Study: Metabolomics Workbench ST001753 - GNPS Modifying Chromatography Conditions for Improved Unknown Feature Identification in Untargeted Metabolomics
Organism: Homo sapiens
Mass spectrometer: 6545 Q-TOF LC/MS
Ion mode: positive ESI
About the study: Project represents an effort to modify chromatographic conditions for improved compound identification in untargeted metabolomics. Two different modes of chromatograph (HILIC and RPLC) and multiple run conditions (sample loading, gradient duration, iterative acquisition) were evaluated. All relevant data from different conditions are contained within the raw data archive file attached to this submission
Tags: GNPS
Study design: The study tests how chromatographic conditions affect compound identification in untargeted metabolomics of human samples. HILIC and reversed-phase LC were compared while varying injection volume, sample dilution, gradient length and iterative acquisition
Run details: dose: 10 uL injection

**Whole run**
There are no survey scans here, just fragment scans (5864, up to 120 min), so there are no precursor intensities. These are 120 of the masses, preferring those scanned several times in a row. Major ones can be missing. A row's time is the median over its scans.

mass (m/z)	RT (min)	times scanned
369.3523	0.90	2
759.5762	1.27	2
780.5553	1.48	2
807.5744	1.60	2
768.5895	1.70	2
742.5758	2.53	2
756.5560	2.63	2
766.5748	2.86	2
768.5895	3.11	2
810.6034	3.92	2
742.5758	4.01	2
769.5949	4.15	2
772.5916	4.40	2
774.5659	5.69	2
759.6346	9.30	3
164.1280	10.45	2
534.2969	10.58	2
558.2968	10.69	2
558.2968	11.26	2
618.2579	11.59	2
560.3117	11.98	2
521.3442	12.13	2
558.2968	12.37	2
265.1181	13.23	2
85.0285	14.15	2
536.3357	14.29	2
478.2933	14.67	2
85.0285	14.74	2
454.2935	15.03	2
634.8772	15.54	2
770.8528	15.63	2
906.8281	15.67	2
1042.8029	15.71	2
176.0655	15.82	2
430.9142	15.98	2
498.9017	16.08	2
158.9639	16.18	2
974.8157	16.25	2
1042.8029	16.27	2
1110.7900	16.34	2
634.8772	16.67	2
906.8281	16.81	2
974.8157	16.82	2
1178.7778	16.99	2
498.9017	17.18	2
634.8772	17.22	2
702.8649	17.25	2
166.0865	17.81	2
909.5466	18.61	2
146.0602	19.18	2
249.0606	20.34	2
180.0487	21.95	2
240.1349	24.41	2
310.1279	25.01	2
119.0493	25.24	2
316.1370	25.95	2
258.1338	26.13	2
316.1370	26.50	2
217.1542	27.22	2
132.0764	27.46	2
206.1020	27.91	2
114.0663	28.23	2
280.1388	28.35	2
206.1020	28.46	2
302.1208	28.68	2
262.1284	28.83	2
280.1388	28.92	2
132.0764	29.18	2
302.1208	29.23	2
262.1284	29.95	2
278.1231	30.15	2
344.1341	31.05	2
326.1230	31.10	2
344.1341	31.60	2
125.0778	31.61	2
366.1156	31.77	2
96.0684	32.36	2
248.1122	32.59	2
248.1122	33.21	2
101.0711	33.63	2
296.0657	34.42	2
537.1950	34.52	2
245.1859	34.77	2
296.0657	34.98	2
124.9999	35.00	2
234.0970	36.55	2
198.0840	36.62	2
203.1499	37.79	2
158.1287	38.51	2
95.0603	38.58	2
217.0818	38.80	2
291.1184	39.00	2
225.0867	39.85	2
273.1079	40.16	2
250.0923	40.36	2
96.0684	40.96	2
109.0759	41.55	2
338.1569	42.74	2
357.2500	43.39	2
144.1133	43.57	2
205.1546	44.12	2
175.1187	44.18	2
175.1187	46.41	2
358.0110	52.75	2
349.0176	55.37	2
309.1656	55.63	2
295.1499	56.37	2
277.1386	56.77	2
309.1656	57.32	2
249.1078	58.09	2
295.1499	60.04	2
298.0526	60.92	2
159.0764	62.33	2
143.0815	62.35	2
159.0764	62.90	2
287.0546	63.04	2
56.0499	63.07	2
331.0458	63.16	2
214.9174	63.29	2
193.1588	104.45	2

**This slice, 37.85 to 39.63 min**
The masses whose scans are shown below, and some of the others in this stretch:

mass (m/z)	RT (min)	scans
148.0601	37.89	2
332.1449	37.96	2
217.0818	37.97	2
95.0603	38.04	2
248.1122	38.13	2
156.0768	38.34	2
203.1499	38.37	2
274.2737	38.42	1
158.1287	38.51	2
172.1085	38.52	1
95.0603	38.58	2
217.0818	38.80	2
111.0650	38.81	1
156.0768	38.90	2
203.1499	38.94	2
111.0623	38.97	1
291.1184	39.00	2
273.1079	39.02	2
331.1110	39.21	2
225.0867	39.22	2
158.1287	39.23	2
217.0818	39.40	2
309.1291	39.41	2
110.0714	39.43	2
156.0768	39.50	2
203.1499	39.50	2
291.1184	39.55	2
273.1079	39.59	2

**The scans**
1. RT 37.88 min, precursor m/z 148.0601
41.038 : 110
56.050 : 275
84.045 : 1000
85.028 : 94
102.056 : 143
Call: C5H9NO4, seen as [M+H]+. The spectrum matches glutamic acid, NC(CCC(=O)O)C(=O)O (MSI level 2).
Annotated peaks: 41.038 C3H5+; 56.050 C3H6N+; 84.045 C4H6NO+; 85.028 C4H5O2+; 102.056 C4H8NO2+

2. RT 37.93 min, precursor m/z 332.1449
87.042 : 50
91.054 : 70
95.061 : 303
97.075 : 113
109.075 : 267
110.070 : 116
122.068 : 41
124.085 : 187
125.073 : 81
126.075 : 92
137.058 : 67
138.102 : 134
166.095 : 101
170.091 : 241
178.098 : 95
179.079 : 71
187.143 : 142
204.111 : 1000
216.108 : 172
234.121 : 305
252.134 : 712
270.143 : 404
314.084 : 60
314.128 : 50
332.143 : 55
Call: C13H22N3O7+; most likely C13H21N3O7 as [M+H]+. No structure assigned.
Chance of each structure for C13H21N3O7 [M+H]+: Cn1cnc(CC(NCC(=O)C(O)C(O)C(O)CO)C(=O)O)c1 (in silico), p=0.08; Cn1cnc(CC(NCC2(O)OC(CO)C(O)C2O)C(=O)O)c1 (in silico), p=0.04; not listed, p=0.88
Annotated peaks: 91.054 C7H7+; 95.061 C5H7N2+; 110.070 C5H8N3+; 138.102 C7H12N3+; 187.143 C9H19N2O2+; 252.134 C12H18N3O3+; 332.143 C13H22N3O7+ precursor

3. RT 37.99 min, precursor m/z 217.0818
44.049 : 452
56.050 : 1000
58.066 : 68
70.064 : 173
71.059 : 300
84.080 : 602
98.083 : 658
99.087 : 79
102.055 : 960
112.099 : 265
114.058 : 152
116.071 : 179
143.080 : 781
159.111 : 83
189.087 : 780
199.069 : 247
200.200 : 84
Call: C8H13N2O5+; most likely C8H12N2O5 as [M+H]+. No structure assigned.
Chance of each structure: 2-[4-(carboxymethyl)-3-oxopiperazin-1-yl]acetic acid, O=C(O)CN1CCN(CC(=O)O)C(=O)C1 as [M+H]+, p=0.39; Ethylenediaminetriacetic acid, O=C(O)CNCCN(CC(=O)O)CC(=O)O as [M+H-H2O]+, p=0.10; not listed, p=0.51
Annotated peaks: 44.049 C2H6N+; 56.050 C3H6N+; 58.066 C3H8N+; 84.080 C5H10N+; 102.055 C4H8NO2+; 116.071 C5H10NO2+; 143.080 C6H11N2O2+; 189.087 C7H13N2O4+

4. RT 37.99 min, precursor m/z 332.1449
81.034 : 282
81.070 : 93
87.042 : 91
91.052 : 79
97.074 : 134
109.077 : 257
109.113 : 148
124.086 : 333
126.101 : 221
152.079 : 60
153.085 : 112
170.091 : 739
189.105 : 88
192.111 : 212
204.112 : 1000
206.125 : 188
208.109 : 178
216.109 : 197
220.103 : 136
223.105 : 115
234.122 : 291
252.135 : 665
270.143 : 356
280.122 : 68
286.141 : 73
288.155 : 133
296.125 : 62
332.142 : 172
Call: C13H22N3O7+; most likely C13H21N3O7 as [M+H]+. No structure assigned.
Chance of each structure for C13H21N3O7 [M+H]+: Cn1cnc(CC(NCC(=O)C(O)C(O)C(O)CO)C(=O)O)c1 (in silico), p=0.08; Cn1cnc(CC(NCC2(O)OC(CO)C(O)C2O)C(=O)O)c1 (in silico), p=0.04; not listed, p=0.88
Annotated peaks: 81.034 C5H5O+; 81.070 C6H9+; 109.077 C6H9N2+; 124.086 C6H10N3+; 170.091 C7H12N3O2+; 234.122 C12H16N3O2+; 252.135 C12H18N3O3+; 270.143 C12H20N3O4+; 286.141 C12H20N3O5+; 288.155 C12H22N3O5+; 296.125 C13H18N3O5+; 332.142 C13H22N3O7+ precursor

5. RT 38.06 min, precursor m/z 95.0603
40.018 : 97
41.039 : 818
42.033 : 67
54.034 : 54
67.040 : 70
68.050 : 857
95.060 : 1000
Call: C5H7N2+; most likely C5H6N2 as [M+H]+. No structure assigned.
Annotated peaks: 40.018 C2H2N+; 41.039 C3H5+; 42.033 C2H4N+; 54.034 C3H4N+; 68.050 C4H6N+; 95.060 C5H7N2+ precursor

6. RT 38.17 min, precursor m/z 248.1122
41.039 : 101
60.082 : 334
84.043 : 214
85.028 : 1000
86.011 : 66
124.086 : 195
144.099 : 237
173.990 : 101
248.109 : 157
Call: Lipid: CAR 3:1;O2 (C10H17NO6, [M+H]+).
Annotated peaks: 41.039 C3H5+; 60.082 C3H10N+; 84.043 C4H6NO+; 85.028 C4H5O2+

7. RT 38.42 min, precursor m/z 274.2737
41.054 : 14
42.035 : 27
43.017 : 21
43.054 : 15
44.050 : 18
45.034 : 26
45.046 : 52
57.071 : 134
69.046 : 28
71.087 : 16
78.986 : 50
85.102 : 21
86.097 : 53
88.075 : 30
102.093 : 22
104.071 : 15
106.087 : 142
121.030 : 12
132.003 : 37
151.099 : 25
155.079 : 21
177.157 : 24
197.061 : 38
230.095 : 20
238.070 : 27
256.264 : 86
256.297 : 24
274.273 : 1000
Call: Ion formula C16H36NO2+; adduct and structure open.

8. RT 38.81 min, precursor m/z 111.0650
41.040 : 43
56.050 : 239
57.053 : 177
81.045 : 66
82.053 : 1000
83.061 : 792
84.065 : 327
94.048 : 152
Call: By mass alone: 83.061 C4H7N2+, 81.045 C4H5N2+. Formula: undetermined. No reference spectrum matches.

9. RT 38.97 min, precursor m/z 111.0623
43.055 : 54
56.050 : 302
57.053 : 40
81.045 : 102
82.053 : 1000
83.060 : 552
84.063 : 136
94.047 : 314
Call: Formula: undetermined. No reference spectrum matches.

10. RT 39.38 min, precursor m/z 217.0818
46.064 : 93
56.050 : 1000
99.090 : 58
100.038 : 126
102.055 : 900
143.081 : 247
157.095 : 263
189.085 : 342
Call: C8H13N2O5+; most likely C8H12N2O5 as [M+H]+. No structure assigned.
Chance of each structure: 2-[4-(carboxymethyl)-3-oxopiperazin-1-yl]acetic acid, O=C(O)CN1CCN(CC(=O)O)C(=O)C1 as [M+H]+, p=0.39; Ethylenediaminetriacetic acid, O=C(O)CNCCN(CC(=O)O)CC(=O)O as [M+H-H2O]+, p=0.10; not listed, p=0.51
Annotated peaks: 56.050 C3H6N+; 102.055 C4H8NO2+; 143.081 C6H11N2O2+

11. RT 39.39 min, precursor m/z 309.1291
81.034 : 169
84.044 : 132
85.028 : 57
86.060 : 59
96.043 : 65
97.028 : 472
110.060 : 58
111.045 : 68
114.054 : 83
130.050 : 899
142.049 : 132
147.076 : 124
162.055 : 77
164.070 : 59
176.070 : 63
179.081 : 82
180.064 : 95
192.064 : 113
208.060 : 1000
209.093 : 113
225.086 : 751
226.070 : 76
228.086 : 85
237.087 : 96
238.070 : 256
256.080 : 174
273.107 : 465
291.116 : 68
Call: C11H21N2O8+; most likely C11H20N2O8 as [M+H]+. No structure assigned.
Chance of each structure for C11H20N2O8 [M+H]+: NC(=O)CCC(NCC(=O)C(O)C(O)C(O)CO)C(=O)O, p=0.45; NC(=O)CCC(NC(C=O)C(O)C(O)C(O)CO)C(=O)O (in silico), p=0.03; not listed, p=0.52
Annotated peaks: 81.034 C5H5O+; 84.044 C4H6NO+; 85.028 C4H5O2+; 86.060 C4H8NO+; 96.043 C5H6NO+; 97.028 C5H5O2+; 110.060 C6H8NO+; 111.045 C6H7O2+; 114.054 C5H8NO2+; 130.050 C5H8NO3+; 142.049 C6H8NO3+; 147.076 C5H11N2O3+; 162.055 C9H8NO2+; 164.070 C9H10NO2+; 176.070 C10H10NO2+; 179.081 C9H11N2O2+; 192.064 C10H10NO3+; 208.060 C10H10NO4+; 209.093 C10H13N2O3+; 225.086 C10H13N2O4+; 226.070 C10H12NO5+; 228.086 C10H14NO5+; 237.087 C11H13N2O4+; 238.070 C11H12NO5+; 256.080 C11H14NO6+; 273.107 C11H17N2O6+

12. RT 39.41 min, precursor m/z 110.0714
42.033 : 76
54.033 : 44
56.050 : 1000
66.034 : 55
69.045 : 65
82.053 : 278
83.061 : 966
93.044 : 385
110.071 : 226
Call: C5H8N3+; most likely C5H7N3 as [M+H]+. No structure assigned.
Chance of each structure for C5H7N3 [M+H]+: 2-(1H-imidazol-5-yl)ethenamine, NC=Cc1cnc[nH]1, p=0.07; 3,4-diaminopyridine, N=c1cc[nH]cc1N, p=0.06; 5-ethenyl-1H-imidazol-4-amine, C=Cc1[nH]cnc1N, p=0.03; not listed, p=0.84
Annotated peaks: 42.033 C2H4N+; 54.033 C3H4N+; 56.050 C3H6N+; 66.034 C4H4N+; 69.045 C3H5N2+; 83.061 C4H7N2+; 93.044 C5H5N2+; 110.071 C5H8N3+ precursor

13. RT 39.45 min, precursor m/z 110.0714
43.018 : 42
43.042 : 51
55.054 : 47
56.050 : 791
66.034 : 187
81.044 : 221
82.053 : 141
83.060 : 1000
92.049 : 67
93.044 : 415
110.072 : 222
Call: Ion formula C5H8N3+; adduct and structure open. Possibly formed in the source.
Annotated peaks: 55.054 C4H7+; 56.050 C3H6N+; 66.034 C4H4N+; 81.044 C4H5N2+; 83.060 C4H7N2+; 93.044 C5H5N2+; 110.072 C5H8N3+ precursor

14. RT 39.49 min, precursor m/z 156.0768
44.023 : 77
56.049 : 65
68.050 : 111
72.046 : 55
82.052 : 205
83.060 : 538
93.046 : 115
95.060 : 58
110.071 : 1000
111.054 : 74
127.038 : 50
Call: Level 2: histidine | C6H9N3O2 | [M+H]+ | C(=O)(O)C(N)Cc1cnc[nH]1.
Annotated peaks: 56.049 C3H6N+; 68.050 C4H6N+; 83.060 C4H7N2+ from *Cc1cnc[nH]1; 95.060 C5H7N2+; 110.071 C5H8N3+ histidine immonium

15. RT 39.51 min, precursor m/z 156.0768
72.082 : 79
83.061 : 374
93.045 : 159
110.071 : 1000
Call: [M+H]+, C6H9N3O2, NC(Cc1cnc[nH]1)C(=O)O, histidine [level 2].
Annotated peaks: 83.061 C4H7N2+ from *Cc1cnc[nH]1; 93.045 C5H5N2+; 110.071 C5H8N3+ histidine immonium

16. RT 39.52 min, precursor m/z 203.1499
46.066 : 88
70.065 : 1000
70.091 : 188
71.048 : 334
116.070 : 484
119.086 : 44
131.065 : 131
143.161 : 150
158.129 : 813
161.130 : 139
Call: C8H19N4O2+; most likely C8H18N4O2 as [M+H]+. No structure assigned.
Chance of each structure for C8H18N4O2 [M+H]+: Symmetric dimethylarginine, CN=C(NC)NCCCC(N)C(=O)O, p=0.29; N,N-dimethylarginine, [H]N=C(NCCCC(N)C(=O)O)N(C)C, p=0.11; Arginine ethyl ester, CCOC(=O)C(N)CCCNC(=N)N, p=0.04; not listed, p=0.56
Annotated peaks: 46.066 C2H8N+; 70.065 C4H8N+; 71.048 C4H7O+; 116.070 C5H10NO2+; 158.129 C7H16N3O+

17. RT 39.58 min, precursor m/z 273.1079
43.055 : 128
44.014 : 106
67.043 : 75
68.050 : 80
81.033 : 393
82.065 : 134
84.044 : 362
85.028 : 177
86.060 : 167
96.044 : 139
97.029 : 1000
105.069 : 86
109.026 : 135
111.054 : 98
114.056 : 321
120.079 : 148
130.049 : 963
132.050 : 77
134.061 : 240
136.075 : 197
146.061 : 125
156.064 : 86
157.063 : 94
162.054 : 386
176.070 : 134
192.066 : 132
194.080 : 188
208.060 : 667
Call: Ion formula C11H17N2O6+; adduct and structure open.
Annotated peaks: 43.055 C3H7+; 44.014 CH2NO+; 81.033 C5H5O+; 82.065 C5H8N+; 84.044 C4H6NO+; 85.028 C4H5O2+; 86.060 C4H8NO+; 96.044 C5H6NO+; 97.029 C5H5O2+; 105.069 C8H9+; 130.049 C5H8NO3+; 136.075 C8H10NO+; 162.054 C9H8NO2+; 176.070 C10H10NO2+; 192.066 C10H10NO3+; 194.080 C10H12NO3+; 208.060 C10H10NO4+

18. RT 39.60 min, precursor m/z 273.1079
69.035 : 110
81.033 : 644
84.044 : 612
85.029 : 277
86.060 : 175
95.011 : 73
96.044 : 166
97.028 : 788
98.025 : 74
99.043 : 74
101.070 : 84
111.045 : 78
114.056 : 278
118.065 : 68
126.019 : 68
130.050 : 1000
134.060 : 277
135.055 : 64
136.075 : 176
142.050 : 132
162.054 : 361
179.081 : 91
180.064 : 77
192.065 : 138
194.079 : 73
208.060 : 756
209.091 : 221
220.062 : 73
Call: Ion formula C11H17N2O6+; adduct and structure open.
Annotated peaks: 81.033 C5H5O+; 84.044 C4H6NO+; 85.029 C4H5O2+; 86.060 C4H8NO+; 96.044 C5H6NO+; 97.028 C5H5O2+; 99.043 C5H7O2+; 101.070 C4H9N2O+; 111.045 C6H7O2+; 118.065 C8H8N+; 126.019 C5H4NO3+; 130.050 C5H8NO3+; 134.060 C8H8NO+; 135.055 C7H7N2O+; 136.075 C8H10NO+; 142.050 C6H8NO3+; 162.054 C9H8NO2+; 179.081 C9H11N2O2+; 192.065 C10H10NO3+; 208.060 C10H10NO4+; 209.091 C10H13N2O3+

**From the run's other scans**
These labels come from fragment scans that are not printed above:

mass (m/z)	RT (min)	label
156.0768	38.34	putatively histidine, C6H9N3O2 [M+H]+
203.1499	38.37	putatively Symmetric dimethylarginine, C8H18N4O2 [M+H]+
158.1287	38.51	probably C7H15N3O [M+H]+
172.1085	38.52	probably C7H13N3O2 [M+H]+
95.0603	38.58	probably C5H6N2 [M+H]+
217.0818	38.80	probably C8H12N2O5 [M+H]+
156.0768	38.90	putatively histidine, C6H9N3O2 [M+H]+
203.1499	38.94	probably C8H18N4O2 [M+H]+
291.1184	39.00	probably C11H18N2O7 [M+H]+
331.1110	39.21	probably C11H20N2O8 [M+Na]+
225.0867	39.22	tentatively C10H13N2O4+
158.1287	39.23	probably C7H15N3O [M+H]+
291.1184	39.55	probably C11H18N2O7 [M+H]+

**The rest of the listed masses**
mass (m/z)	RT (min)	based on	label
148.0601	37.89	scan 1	putatively glutamic acid, C5H9NO4 [M+H]+
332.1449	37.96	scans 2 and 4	probably C13H21N3O7 [M+H]+
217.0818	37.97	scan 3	probably C8H12N2O5 [M+H]+
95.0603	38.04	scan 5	probably C5H6N2 [M+H]+
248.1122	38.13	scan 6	CAR 3:1;O2, C10H17NO6 [M+H]+
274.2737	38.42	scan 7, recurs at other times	probably C16H36NO2+ (perhaps background, or a peak's tail)
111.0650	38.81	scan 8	unknown
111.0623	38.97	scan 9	unknown
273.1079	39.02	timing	probably [M+H-H2O]+ of the molecule that gives 291.1184 (C11H18N2O7)
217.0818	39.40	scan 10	probably C8H12N2O5 [M+H]+
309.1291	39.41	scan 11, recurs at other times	probably C11H20N2O8 [M+H]+ (perhaps background, or a peak's tail)
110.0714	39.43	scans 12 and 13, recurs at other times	probably C5H7N3 [M+H]+ (perhaps background, or a peak's tail)
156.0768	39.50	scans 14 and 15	putatively histidine, C6H9N3O2 [M+H]+
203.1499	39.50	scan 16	probably C8H18N4O2 [M+H]+
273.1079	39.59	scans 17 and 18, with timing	probably [M+H-H2O]+ of the molecule that gives 291.1184 (C11H18N2O7)

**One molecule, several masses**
- At 39.00 min, 2 masses probably come from one molecule, C11H18N2O7: 291.1184 [M+H]+ and 273.1079 [M+H-H2O]+.
- At 39.55 min, 2 masses probably come from one molecule, C11H18N2O7: 291.1184 [M+H]+ and 273.1079 [M+H-H2O]+.